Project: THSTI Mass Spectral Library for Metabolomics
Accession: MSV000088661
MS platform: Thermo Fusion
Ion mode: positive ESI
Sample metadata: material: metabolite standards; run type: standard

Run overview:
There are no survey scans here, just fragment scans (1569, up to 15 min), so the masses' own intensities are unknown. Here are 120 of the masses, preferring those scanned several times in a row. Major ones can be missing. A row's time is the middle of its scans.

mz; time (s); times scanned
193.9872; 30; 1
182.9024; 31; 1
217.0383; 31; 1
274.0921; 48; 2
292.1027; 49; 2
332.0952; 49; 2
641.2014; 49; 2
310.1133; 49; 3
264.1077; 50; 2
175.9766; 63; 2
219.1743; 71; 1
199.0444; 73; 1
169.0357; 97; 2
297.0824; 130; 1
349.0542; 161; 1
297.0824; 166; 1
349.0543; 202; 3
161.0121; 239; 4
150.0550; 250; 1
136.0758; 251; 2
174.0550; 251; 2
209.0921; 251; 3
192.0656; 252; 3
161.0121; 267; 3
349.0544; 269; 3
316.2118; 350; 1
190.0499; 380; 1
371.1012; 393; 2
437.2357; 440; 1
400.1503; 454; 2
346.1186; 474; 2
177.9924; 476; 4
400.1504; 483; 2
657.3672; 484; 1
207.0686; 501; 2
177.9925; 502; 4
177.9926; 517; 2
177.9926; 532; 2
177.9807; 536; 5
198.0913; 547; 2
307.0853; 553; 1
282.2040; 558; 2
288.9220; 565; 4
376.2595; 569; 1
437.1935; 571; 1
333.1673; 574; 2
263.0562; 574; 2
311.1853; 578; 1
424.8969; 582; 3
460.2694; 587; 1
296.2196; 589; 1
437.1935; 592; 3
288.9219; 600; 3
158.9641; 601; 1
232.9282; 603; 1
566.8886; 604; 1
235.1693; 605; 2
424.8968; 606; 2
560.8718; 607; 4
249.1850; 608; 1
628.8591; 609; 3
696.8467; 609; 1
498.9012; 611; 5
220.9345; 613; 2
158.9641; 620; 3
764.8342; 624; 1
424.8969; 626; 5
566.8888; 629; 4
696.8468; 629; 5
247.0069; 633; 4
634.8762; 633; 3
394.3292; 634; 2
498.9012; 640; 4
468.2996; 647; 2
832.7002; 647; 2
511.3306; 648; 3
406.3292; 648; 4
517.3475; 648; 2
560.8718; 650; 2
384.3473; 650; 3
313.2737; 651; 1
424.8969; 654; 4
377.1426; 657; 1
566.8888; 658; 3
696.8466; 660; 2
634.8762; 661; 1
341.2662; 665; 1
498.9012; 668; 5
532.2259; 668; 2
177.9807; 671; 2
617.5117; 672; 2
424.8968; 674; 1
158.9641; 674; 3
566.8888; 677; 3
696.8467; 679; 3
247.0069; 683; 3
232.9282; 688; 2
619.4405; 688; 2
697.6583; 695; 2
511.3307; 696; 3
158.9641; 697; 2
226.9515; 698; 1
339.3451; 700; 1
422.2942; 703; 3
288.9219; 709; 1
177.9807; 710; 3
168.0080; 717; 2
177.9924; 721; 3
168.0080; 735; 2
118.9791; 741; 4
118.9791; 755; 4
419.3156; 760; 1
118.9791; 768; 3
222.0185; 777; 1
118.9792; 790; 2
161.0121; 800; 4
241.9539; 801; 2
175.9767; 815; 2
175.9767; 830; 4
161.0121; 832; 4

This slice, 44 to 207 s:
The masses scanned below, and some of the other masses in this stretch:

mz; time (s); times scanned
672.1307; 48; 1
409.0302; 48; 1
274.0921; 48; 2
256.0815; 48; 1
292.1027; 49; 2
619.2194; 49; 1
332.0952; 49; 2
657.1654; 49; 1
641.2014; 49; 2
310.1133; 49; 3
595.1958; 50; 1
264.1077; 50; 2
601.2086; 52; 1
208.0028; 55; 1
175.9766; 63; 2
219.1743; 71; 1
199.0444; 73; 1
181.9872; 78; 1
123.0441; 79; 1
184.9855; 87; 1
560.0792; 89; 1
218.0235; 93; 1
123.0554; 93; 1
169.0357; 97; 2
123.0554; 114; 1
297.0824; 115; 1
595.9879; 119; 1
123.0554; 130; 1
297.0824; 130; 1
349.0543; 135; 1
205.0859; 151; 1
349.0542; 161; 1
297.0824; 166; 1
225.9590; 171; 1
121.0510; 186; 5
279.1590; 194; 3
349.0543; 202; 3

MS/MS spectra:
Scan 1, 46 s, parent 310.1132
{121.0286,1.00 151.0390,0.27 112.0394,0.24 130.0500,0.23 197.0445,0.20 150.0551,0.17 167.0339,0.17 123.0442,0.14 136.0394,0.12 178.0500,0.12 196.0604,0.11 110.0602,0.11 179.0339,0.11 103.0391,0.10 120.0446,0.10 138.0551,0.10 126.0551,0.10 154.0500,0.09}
Ion C11H20NO9+, likely [M+H]+ of C11H19NO9; structure open. Class: Organooxygen compounds.

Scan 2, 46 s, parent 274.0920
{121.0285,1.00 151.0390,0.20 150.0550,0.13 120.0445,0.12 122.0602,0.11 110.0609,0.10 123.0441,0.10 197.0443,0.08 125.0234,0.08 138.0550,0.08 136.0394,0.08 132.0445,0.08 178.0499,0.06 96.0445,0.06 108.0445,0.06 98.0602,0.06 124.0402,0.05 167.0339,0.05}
The ion is C11H16NO7+. Class: Organooxygen compounds.

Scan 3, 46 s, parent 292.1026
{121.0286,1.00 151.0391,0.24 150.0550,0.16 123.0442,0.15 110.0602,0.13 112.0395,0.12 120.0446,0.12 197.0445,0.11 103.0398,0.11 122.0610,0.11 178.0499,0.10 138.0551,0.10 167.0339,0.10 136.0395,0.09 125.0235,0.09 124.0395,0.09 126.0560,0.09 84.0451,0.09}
Elutes with scan 1, and together they fit one molecule, C11H19NO9, as [M+H]+ there and [M+H-H2O]+ here. That would make the ion C11H18NO8+.

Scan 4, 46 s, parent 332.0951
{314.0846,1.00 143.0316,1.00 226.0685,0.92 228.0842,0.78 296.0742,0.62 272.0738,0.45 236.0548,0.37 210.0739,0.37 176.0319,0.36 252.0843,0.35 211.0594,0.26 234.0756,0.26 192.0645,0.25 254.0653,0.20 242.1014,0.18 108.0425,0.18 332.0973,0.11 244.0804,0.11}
Appears at about the same time as scan 1, and together they fit one molecule, C11H19NO9, as [M+H]+ there and [M+Na]+ here. [M+Na]+ of N-acetylneuraminate (C11H19NO9); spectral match. CC(O)=NC1C(O)CC(O)(C(=O)O)OC1C(O)C(O)CO. (Organooxygen compounds)

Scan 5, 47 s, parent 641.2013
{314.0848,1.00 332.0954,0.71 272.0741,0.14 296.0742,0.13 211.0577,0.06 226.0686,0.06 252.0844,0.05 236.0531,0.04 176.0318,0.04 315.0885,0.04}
Comes out with scan 4, and the two masses fit one molecule, C11H19NO9, as [M+Na]+ there and [2M+Na]+ here. Tentatively N-acetylneuraminate, CC(=O)NC1C(O)CC(O)(C(=O)O)OC1C(O)C(O)CO (C11H19NO9, [2M+Na]+). Class: Organooxygen compounds. This ion alone may not settle the call.

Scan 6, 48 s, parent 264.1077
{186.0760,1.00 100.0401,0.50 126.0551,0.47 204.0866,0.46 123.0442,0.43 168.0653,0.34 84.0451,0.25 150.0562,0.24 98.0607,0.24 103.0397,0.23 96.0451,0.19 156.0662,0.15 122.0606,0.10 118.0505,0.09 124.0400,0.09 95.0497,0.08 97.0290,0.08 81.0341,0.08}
Ion C10H18NO7+, likely [M+H]+ of C10H17NO7; structure open.

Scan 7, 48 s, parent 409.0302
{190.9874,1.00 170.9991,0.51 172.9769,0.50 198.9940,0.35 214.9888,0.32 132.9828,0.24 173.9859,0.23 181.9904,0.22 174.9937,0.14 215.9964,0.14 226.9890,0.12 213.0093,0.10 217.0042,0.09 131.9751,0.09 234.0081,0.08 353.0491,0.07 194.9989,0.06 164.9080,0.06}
Formula candidates: C11H13N4O11S+ 0.27.

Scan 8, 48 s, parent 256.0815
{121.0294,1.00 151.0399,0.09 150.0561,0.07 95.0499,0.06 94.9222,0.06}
The ion is C11H14NO6+.

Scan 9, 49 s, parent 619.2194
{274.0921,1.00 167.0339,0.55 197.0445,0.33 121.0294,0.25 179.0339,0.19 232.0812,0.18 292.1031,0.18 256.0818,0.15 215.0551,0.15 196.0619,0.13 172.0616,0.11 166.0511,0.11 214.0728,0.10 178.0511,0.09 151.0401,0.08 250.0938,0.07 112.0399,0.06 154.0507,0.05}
Comes out with scan 1, and together they fit one molecule, C11H19NO9, as [M+H]+ there and [2M+H]+ here. So this ion is probably C22H39N2O18+.

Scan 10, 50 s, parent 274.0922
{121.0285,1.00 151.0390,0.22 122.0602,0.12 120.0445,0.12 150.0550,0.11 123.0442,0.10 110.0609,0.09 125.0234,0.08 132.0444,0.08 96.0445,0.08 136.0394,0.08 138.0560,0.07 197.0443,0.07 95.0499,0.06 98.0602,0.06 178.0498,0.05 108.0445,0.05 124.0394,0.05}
The ion is C11H16NO7+.

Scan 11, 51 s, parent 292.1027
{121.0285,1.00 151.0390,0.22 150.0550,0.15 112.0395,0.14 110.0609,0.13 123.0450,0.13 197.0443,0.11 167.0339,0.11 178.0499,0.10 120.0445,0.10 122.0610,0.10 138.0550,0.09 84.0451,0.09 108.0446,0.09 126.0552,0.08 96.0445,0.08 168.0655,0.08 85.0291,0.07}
Comes out with scan 1, and the two masses fit one molecule, C11H19NO9, as [M+H]+ there and [M+H-H2O]+ here. That would make the ion C11H18NO8+.

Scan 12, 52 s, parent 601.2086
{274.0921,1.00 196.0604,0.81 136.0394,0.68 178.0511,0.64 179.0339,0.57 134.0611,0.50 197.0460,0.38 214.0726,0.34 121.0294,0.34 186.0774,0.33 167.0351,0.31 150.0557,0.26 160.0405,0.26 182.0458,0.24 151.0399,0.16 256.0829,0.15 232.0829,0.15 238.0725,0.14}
Ion C22H37N2O17+, likely [M+H]+ of C22H36N2O17; structure open. Class: Organooxygen compounds.

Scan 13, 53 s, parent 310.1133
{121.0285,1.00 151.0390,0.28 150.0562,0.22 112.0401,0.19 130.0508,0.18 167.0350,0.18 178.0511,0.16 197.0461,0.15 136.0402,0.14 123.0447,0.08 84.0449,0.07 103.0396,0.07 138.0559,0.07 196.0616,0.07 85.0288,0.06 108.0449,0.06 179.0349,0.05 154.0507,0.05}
Comes out with scan 4, and the two masses fit one molecule, C11H19NO9, as [M+Na]+ there and [M+H]+ here. So this ion is probably C11H20NO9+.

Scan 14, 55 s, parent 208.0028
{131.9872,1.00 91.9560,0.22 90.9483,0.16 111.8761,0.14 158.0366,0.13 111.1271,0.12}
Reads as inorganic or metal-containing ion.

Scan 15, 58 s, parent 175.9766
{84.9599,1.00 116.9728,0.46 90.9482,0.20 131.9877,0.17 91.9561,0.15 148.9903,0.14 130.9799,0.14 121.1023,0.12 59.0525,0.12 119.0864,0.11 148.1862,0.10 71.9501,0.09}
Reads as inorganic or metal-containing ion.

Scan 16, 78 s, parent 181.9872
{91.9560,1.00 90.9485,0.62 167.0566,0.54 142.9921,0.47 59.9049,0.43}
Reads as inorganic or metal-containing ion.

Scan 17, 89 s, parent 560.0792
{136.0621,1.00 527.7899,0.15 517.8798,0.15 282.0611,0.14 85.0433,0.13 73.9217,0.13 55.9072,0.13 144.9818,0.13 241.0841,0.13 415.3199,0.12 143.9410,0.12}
Tentative composition C15H24N5O14P2+.
Ranked candidates for C15H23N5O14P2 [M+H]+:
Adenosine 5'-diphosphoribose, Nc1ncnc2c1ncn2C1OC(COP(=O)(O)OP(=O)(O)OCC2OC(O)C(O)C2O)C(O)C1O 0.12
1-(5-phospho-ribosyl)-5'-AMP, N=c1c2ncn(C3OC(COP(=O)(O)O)C(O)C3O)c2ncn1C1OC(COP(=O)(O)O)C(O)C1O 0.04
something else 0.84

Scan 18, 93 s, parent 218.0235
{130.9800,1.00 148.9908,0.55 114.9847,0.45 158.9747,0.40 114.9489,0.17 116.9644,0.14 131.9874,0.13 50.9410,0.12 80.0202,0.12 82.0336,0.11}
Reads as inorganic or metal-containing ion.

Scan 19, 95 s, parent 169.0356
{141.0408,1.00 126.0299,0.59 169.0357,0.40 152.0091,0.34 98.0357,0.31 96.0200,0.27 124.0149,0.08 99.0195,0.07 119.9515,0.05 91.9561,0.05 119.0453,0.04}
Uric acid, C5H4N4O3, [M+H]+, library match (level 2). SMILES O=c1[nH]c(=O)c2[nH]c(=O)[nH]c2[nH]1

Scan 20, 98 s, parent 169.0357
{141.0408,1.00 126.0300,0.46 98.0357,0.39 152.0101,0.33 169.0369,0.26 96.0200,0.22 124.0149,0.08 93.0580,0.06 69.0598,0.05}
C5H4N4O3, seen as [M+H]+. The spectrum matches Uric acid, O=c1[nH]c(=O)c2[nH]c(=O)[nH]c2[nH]1 (MSI level 2).

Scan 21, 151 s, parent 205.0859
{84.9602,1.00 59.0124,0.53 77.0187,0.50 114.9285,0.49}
Tentative composition C12H13O3+. Much of the strong signal is not assigned to this ion.

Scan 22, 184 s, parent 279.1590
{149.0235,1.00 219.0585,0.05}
Ion C16H23O4+, likely [M+H]+ of C16H22O4; structure open. Class: Benzene and substituted derivatives.
Ranked candidates for C16H22O4 [M+H]+:
Dibutyl phthalate, CCCCOC(=O)c1ccccc1C(=O)OCCCC 0.35
Diisobutyl phthalate, CC(C)COC(=O)c1ccccc1C(=O)OCC(C)C 0.07
Octyl hydrogen phthalate, CCCCCCCCOC(=O)c1ccccc1C(=O)O 0.06
something else 0.52

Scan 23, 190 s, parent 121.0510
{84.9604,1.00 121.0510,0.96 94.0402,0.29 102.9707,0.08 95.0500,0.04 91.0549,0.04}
The ion is C5H5N4+.

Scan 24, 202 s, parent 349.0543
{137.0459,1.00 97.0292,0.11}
Likely Inosine-5'-monophosphate, O=c1nc[nH]c2c1ncn2C1OC(COP(=O)(O)O)C(O)C1O or a close isomer (C10H13N4O8P, [M+H]+).
Ranked candidates for C10H13N4O8P [M+H]+:
Inosine-5'-monophosphate, O=c1nc[nH]c2c1ncn2C1OC(COP(=O)(O)O)C(O)C1O 0.30
Inosine 2'-phosphate, O=c1nc[nH]c2c1ncn2C1OC(CO)C(O)C1OP(=O)(O)O 0.04
something else 0.66

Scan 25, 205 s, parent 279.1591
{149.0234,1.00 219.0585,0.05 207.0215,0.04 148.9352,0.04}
Tentatively Dibutyl phthalate, CCCCOC(=O)c1ccccc1C(=O)OCCCC or a related isomer (C16H22O4, [M+H]+).

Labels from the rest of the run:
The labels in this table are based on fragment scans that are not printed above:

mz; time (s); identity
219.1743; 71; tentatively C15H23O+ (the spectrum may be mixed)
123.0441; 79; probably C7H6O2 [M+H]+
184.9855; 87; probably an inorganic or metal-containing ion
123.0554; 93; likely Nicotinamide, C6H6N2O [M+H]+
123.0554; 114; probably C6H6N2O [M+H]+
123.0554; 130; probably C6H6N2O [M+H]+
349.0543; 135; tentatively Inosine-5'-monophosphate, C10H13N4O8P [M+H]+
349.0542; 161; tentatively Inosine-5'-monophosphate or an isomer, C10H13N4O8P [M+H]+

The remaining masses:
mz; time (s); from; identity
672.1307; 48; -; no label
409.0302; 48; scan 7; no label
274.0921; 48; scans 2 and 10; C11H16NO7+
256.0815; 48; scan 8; C11H14NO6+
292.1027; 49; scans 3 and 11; C11H18NO8+
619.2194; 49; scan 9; C22H39N2O18+
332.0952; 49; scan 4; putatively N-acetylneuraminate, C11H19NO9 [M+Na]+
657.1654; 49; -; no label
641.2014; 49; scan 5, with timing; probably [2M+Na]+ of the molecule that gives 332.0952 (putatively N-acetylneuraminate)
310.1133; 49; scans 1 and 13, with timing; probably [M+H]+ of the molecule that gives 332.0952 (putatively N-acetylneuraminate)
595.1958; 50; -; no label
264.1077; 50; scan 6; probably C10H17NO7 [M+H]+
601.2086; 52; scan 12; probably C22H36N2O17 [M+H]+
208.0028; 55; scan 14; probably an inorganic or metal-containing ion
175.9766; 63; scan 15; probably an inorganic or metal-containing ion
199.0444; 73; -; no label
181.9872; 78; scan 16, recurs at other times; probably an inorganic or metal-containing ion (perhaps background, or a peak's tail)
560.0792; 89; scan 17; tentatively C15H24N5O14P2+
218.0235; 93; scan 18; probably an inorganic or metal-containing ion
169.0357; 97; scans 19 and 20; putatively Uric acid, C5H4N4O3 [M+H]+
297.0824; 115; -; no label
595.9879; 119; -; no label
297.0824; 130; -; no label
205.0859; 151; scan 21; tentatively C12H13O3+ (the spectrum may be mixed)
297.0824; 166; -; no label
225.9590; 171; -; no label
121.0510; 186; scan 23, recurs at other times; probably C5H5N4+ (perhaps background, or a peak's tail)
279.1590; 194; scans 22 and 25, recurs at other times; tentatively Dibutyl phthalate or an isomer, C16H22O4 [M+H]+, usually a lab contaminant (perhaps background, or a peak's tail)
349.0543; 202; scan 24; likely Inosine-5'-monophosphate or an isomer, C10H13N4O8P [M+H]+

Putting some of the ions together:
- At 49 s, 3 masses probably come from one molecule, putatively N-acetylneuraminate (C11H19NO9): 332.0952 [M+Na]+, 310.1133 [M+H]+ and 641.2014 [2M+Na]+.